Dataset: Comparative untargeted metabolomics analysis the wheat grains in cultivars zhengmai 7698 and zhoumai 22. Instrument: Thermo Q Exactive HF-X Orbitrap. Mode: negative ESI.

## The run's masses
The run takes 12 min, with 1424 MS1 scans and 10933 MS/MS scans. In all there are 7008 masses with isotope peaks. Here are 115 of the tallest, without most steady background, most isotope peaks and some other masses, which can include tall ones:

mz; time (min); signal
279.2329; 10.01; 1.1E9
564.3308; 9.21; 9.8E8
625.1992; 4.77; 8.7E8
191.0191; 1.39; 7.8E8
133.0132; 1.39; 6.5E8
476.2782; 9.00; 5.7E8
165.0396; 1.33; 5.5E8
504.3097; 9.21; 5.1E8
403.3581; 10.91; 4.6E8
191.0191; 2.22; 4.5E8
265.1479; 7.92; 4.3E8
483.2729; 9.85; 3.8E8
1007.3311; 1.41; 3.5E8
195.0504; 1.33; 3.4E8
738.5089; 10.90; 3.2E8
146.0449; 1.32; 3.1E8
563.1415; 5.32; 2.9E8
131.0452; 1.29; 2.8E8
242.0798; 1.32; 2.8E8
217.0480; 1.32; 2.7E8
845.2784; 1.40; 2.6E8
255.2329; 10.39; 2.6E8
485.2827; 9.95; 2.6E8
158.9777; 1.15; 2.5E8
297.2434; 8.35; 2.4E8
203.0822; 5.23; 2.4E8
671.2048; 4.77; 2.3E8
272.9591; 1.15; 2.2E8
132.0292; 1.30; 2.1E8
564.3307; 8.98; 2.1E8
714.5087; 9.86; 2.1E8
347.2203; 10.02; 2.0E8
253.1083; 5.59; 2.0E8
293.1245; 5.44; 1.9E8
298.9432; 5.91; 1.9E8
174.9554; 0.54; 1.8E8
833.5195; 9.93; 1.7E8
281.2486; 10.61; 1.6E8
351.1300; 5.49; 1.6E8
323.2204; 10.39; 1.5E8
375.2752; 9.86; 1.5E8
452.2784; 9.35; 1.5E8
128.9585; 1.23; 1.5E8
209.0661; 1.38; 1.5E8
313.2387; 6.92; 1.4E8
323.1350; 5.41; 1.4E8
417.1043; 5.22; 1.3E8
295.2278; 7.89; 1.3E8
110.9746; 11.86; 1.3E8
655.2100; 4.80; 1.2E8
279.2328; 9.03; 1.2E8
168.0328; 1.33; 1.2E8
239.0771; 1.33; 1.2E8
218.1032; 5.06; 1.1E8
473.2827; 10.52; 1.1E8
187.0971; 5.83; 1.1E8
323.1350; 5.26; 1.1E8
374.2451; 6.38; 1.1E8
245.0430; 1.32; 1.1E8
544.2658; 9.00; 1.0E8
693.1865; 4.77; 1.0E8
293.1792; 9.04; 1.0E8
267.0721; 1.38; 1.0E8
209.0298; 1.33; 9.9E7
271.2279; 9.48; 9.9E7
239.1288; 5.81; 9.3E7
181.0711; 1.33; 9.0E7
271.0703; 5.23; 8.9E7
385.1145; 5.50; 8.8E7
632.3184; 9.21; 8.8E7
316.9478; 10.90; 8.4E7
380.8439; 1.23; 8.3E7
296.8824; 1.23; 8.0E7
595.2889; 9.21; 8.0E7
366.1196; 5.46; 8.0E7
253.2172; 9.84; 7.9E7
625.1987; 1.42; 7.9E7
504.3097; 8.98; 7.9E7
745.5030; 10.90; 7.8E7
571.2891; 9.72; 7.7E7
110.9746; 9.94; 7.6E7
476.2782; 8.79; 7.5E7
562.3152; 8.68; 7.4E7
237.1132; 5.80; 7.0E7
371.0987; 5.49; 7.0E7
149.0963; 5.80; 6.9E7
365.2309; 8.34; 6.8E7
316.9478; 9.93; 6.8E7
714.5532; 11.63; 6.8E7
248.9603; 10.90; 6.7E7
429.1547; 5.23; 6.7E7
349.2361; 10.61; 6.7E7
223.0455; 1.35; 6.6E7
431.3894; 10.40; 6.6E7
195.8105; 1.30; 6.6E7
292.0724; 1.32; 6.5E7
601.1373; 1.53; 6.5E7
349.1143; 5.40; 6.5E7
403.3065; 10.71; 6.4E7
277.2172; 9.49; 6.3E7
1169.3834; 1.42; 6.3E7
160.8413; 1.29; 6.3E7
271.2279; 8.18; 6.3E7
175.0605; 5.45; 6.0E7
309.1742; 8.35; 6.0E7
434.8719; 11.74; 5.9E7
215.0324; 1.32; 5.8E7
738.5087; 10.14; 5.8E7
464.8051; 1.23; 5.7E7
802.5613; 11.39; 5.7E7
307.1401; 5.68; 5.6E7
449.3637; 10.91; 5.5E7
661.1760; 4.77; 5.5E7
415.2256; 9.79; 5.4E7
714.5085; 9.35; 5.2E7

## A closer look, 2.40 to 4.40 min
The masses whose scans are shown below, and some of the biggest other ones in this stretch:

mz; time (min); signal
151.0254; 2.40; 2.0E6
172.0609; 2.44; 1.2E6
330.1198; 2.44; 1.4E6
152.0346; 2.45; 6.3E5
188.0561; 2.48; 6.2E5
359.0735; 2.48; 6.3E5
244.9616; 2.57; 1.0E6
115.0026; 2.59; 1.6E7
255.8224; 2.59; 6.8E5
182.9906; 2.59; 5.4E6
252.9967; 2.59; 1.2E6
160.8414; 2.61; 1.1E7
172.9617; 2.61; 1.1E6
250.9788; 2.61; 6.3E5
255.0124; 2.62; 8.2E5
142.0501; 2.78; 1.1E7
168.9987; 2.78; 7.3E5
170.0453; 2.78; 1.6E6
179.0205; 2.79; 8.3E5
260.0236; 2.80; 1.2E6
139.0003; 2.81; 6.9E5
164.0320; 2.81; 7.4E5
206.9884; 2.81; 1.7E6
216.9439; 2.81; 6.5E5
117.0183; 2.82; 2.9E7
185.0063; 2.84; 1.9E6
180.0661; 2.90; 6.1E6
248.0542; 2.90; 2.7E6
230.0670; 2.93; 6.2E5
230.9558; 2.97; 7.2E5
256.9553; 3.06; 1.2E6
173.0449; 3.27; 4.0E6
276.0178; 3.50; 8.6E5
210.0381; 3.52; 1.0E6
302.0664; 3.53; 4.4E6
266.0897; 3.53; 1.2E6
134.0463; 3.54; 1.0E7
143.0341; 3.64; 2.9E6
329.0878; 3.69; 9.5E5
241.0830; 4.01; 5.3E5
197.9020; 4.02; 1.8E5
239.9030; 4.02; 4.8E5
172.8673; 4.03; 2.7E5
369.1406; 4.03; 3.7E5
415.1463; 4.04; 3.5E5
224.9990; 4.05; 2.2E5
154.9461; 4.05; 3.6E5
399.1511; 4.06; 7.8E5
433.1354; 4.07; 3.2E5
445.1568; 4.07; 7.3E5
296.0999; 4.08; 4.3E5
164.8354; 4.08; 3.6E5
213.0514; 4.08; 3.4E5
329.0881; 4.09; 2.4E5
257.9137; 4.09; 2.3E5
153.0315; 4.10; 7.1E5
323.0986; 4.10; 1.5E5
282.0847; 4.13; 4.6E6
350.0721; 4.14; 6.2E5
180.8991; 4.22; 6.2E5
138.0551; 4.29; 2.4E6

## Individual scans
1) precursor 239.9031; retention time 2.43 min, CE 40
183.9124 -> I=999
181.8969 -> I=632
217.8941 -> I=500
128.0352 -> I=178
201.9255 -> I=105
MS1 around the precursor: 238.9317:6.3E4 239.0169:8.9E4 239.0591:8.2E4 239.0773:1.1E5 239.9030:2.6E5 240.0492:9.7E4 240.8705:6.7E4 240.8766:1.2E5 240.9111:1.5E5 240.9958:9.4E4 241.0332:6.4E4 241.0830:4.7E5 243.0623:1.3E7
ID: Reads as inorganic or metal-containing ion. Confidence 0.80.

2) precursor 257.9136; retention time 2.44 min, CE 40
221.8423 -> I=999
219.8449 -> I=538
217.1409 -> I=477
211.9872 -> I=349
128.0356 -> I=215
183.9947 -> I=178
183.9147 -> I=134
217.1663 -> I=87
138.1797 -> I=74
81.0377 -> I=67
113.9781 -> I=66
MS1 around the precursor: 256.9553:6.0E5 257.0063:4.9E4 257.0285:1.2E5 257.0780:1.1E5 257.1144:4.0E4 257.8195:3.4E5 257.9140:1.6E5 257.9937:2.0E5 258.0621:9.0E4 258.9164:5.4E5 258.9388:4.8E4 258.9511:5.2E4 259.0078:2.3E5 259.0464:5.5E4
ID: Reads as inorganic or metal-containing ion. A better scan would help confirm this. Confidence 0.78. The spectrum may be mixed.

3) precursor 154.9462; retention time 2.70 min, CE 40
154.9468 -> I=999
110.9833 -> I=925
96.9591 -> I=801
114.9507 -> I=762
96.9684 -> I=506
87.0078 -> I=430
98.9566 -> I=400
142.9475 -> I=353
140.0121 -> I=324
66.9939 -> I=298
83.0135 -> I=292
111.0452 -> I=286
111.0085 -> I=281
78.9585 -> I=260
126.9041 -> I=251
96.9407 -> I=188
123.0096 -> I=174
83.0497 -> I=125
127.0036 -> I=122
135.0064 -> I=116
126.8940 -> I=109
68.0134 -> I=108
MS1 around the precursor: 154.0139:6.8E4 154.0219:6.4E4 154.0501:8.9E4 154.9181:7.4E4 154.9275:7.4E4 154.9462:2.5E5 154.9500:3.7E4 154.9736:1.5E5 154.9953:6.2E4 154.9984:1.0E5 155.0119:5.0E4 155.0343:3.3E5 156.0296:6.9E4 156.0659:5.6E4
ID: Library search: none. Formula: undetermined. The spectrum may be mixed.

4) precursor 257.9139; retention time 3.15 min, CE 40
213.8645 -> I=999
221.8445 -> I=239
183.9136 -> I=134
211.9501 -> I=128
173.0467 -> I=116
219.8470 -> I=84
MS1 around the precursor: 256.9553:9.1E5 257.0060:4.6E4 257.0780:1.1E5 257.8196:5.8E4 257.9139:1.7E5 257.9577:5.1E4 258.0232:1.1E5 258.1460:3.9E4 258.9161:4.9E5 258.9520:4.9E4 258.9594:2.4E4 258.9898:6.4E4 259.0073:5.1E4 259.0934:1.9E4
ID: Reads as inorganic or metal-containing ion. Confidence 0.65. The spectrum may be mixed.

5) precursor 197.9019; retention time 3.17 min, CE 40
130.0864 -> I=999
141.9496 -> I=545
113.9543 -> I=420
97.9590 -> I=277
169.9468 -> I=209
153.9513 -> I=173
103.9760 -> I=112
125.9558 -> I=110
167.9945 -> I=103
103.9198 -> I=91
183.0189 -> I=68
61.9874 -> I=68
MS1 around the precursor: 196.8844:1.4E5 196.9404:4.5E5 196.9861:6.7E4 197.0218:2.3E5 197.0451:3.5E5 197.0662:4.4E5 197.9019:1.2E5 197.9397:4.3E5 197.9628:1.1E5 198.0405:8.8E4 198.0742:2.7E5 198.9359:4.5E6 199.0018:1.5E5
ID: Reads as inorganic or metal-containing ion. Confidence 0.80. The spectrum may be mixed.

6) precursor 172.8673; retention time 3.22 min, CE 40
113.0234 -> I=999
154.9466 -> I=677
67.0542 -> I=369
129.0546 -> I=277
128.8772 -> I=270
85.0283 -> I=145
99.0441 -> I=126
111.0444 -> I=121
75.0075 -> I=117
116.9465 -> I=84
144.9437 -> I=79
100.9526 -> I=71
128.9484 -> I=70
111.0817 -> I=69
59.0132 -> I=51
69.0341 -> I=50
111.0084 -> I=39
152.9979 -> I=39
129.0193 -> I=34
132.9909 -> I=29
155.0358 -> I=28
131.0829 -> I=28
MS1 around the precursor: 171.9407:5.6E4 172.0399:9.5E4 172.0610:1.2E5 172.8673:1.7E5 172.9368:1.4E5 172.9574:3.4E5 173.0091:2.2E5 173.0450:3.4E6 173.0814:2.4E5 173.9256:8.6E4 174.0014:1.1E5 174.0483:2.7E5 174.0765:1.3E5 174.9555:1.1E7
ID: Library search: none. Formula: undetermined. The spectrum may be mixed.

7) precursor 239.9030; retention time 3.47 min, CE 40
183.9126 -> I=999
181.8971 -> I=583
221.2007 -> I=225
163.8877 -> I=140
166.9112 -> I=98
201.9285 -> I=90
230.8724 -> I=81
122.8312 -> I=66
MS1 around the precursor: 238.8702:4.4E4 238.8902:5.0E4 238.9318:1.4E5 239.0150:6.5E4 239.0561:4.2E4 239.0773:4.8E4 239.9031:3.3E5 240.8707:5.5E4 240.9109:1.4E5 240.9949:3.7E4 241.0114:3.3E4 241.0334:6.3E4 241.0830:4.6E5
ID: Reads as inorganic or metal-containing ion. Confidence 0.80.

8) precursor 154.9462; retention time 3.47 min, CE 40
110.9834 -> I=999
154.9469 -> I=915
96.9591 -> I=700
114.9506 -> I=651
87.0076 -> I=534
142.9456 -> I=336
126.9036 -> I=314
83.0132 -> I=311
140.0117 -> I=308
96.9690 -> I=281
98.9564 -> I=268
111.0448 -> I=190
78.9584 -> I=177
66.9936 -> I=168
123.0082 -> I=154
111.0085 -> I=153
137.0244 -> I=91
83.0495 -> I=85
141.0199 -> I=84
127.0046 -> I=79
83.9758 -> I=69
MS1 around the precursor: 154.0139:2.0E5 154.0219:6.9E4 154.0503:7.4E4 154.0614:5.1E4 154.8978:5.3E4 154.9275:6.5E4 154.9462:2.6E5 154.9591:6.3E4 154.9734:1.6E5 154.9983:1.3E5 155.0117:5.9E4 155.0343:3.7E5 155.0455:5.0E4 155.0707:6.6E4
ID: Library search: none. Formula: undetermined. The spectrum may be mixed.

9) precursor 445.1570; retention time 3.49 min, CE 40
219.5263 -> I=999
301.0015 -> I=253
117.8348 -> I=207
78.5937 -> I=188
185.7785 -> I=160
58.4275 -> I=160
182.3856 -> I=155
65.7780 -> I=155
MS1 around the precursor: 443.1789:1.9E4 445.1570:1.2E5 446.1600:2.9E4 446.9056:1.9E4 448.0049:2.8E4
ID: Ion formula probably C16H29O14-. Another ion of the same compound would help confirm this. Some main peaks are unassigned, so the spectrum may be mixed.

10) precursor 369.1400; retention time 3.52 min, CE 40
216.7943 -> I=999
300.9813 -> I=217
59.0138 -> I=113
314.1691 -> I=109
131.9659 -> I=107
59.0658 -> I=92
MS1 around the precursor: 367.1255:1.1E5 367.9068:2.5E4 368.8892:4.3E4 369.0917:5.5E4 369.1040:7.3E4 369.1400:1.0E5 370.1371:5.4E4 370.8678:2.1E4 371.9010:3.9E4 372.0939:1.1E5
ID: Ion formula probably C14H25O11-. Another ion of the same compound would help confirm this. Some main peaks are unassigned, so the spectrum may be mixed. The spectrum may be mixed.

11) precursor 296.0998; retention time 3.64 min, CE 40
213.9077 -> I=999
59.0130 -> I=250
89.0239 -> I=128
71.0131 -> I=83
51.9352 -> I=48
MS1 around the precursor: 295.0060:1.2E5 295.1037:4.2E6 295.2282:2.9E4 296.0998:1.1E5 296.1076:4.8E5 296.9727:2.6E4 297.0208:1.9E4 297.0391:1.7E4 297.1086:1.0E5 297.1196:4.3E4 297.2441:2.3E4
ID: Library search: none. Formula: undetermined. The spectrum may be mixed.

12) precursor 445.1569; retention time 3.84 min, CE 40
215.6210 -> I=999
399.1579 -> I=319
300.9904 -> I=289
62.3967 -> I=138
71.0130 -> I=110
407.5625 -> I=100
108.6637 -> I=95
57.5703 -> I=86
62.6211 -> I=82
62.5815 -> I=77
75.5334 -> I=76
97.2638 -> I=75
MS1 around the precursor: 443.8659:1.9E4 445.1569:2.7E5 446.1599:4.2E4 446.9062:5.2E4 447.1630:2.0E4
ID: Ion formula probably C16H29O14-. A better scan would help confirm this. Some main peaks are unassigned, so the spectrum may be mixed.

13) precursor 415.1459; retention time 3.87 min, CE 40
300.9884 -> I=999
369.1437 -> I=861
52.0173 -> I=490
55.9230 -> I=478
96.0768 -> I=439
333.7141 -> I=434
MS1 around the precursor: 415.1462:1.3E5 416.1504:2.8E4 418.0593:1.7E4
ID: Ion formula probably C15H27O13-. Another ion of the same compound would help confirm this. Some main peaks are unassigned, so the spectrum may be mixed.

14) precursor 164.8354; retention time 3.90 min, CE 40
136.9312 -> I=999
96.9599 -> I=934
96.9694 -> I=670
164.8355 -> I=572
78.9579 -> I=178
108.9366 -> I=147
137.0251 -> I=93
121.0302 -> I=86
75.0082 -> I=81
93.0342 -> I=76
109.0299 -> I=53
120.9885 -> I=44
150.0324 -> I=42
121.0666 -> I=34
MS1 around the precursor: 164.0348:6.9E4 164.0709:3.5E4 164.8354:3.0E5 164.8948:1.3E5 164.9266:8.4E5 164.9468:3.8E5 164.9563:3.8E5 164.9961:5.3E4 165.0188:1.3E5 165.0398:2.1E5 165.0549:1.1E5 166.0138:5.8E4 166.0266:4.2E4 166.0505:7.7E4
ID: Reads as inorganic or metal-containing ion. Confidence 0.80. The spectrum may be mixed.

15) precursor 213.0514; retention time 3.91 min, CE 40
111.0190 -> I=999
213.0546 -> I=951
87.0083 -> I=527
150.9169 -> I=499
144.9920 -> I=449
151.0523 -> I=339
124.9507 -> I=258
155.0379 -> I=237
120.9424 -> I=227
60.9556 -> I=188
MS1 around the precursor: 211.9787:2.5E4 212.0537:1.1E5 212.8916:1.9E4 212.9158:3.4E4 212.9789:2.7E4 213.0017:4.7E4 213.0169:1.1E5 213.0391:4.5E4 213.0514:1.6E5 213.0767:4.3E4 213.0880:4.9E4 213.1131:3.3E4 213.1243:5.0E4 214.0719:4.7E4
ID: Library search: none. Formula: undetermined. The spectrum may be mixed.

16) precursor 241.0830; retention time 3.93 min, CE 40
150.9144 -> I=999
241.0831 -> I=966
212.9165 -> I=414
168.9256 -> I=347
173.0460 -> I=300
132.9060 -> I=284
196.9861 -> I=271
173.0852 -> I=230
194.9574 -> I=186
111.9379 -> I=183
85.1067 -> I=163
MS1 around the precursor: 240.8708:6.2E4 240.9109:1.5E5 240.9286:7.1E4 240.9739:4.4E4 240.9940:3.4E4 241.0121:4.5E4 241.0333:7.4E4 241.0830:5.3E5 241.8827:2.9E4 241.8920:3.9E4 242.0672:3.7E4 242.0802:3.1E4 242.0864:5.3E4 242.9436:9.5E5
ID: Reads as inorganic or metal-containing ion. Confidence 0.80. The spectrum may be mixed.

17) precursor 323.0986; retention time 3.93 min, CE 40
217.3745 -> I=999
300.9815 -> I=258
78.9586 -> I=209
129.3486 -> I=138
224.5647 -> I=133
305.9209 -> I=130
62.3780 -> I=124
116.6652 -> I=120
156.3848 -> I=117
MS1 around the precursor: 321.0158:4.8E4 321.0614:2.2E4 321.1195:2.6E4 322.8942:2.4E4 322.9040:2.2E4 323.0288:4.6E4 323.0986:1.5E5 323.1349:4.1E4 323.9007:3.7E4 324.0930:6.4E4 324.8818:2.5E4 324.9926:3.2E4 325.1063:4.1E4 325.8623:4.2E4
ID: Ion formula C12H19O10-; adduct and structure open. A better scan would help confirm this. Some main peaks are unassigned, so the spectrum may be mixed.

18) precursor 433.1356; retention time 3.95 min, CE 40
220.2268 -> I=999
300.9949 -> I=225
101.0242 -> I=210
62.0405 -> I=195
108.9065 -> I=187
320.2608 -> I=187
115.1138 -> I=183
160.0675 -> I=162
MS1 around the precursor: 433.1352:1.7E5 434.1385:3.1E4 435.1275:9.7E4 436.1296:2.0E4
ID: Ion formula probably C18H25O12-. Some main peaks are unassigned, so the spectrum may be mixed.

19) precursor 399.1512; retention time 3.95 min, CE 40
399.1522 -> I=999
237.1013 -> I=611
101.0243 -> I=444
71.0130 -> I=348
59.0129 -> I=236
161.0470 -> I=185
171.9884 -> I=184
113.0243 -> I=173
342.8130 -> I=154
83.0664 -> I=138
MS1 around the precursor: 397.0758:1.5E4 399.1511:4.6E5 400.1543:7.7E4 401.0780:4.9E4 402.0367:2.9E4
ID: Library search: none. Tentative formulas, best first: C16H23N4O8- 0.13.

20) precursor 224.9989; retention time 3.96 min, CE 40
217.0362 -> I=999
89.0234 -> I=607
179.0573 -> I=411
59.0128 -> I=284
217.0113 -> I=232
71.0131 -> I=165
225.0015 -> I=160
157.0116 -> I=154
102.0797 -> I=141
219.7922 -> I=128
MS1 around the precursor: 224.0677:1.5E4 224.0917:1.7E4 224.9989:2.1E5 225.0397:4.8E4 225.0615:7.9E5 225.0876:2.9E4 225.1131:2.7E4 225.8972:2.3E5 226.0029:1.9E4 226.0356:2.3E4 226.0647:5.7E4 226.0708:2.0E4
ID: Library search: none. Formula: undetermined. The spectrum may be mixed.

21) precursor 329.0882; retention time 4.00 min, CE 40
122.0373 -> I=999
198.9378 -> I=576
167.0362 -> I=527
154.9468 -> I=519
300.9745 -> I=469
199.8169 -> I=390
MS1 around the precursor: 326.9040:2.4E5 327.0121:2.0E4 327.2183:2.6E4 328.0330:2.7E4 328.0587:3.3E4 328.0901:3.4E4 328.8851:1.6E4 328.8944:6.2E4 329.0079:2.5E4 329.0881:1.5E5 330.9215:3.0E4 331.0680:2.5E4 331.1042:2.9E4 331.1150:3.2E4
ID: Ion formula probably C14H17O9-. A better scan would help confirm this. Some main peaks are unassigned, so the spectrum may be mixed.

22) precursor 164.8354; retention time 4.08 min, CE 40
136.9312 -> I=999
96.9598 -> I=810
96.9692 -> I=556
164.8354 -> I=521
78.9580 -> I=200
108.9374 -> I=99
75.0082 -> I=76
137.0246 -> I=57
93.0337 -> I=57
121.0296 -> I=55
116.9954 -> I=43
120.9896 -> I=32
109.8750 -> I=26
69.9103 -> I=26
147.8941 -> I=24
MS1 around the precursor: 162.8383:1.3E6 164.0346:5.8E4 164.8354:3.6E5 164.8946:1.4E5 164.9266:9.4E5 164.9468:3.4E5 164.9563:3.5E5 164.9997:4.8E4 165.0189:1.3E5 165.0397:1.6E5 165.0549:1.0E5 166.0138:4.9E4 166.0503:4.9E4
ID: Reads as inorganic or metal-containing ion. Confidence 0.80. The spectrum may be mixed.

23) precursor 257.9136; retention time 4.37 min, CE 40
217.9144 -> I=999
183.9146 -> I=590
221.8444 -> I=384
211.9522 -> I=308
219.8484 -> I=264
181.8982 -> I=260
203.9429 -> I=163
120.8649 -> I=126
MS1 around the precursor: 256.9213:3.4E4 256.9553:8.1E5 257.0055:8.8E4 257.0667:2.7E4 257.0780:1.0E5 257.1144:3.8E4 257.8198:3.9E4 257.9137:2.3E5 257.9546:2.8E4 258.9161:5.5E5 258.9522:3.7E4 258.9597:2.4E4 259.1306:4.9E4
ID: Reads as inorganic or metal-containing ion. Confidence 0.80.

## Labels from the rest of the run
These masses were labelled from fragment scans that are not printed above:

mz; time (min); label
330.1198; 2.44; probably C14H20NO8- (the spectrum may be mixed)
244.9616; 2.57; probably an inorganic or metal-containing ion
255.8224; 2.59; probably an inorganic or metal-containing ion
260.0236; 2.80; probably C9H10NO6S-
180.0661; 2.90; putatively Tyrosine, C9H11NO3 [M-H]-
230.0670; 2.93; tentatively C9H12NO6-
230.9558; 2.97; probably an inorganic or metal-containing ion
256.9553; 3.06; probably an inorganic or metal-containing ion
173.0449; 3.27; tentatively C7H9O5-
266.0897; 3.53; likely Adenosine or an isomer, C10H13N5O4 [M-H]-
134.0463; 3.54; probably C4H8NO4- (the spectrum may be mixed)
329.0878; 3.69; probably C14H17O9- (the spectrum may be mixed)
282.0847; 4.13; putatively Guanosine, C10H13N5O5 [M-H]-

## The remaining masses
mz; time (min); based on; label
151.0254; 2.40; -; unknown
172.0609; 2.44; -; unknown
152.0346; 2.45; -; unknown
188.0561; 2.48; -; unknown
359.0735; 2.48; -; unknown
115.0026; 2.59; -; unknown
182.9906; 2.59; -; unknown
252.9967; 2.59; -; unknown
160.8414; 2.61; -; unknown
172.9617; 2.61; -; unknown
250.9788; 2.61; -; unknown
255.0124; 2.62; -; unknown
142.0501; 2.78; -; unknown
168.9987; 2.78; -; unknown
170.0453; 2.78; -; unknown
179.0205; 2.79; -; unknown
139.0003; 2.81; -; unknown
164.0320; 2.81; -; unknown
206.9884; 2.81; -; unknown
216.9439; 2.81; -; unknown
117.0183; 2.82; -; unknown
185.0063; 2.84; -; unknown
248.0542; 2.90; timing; probably [M-H+HCOONa]- of the molecule that gives 180.0661 (putatively Tyrosine)
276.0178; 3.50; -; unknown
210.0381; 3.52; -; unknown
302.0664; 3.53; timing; probably [M+Cl]- of the molecule that gives 266.0897 (likely Adenosine or an isomer)
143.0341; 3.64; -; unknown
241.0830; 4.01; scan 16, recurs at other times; probably an inorganic or metal-containing ion (perhaps background, or a peak's tail)
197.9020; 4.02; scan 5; probably an inorganic or metal-containing ion
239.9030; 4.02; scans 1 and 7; probably an inorganic or metal-containing ion
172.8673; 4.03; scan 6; unknown
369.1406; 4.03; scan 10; tentatively C14H25O11- (the spectrum may be mixed)
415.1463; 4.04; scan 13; tentatively C15H27O13- (the spectrum may be mixed)
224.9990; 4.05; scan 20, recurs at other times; unknown (perhaps background, or a peak's tail)
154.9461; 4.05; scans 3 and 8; unknown
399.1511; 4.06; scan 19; unknown
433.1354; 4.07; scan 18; tentatively C18H25O12- (the spectrum may be mixed)
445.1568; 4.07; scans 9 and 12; tentatively C16H29O14- (the spectrum may be mixed)
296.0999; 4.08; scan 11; unknown
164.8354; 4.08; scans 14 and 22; probably an inorganic or metal-containing ion
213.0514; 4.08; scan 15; unknown
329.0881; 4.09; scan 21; tentatively C14H17O9- (the spectrum may be mixed)
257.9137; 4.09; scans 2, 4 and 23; probably an inorganic or metal-containing ion
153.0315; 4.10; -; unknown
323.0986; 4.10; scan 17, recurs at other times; probably C12H19O10- (the spectrum may be mixed) (perhaps background, or a peak's tail)
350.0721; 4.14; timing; probably [M-H+HCOONa]- of the molecule that gives 282.0847 (putatively Guanosine)
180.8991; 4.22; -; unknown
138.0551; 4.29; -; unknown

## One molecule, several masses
- At 2.90 min, 2 masses probably come from one molecule, putatively Tyrosine (C9H11NO3): 180.0661 [M-H]- and 248.0542 [M-H+HCOONa]-.
- At 3.53 min, 2 masses probably come from one molecule, likely Adenosine or an isomer (C10H13N5O4): 266.0897 [M-H]- and 302.0664 [M+Cl]-.
- At 4.13 min, 2 masses probably come from one molecule, putatively Guanosine (C10H13N5O5): 282.0847 [M-H]- and 350.0721 [M-H+HCOONa]-.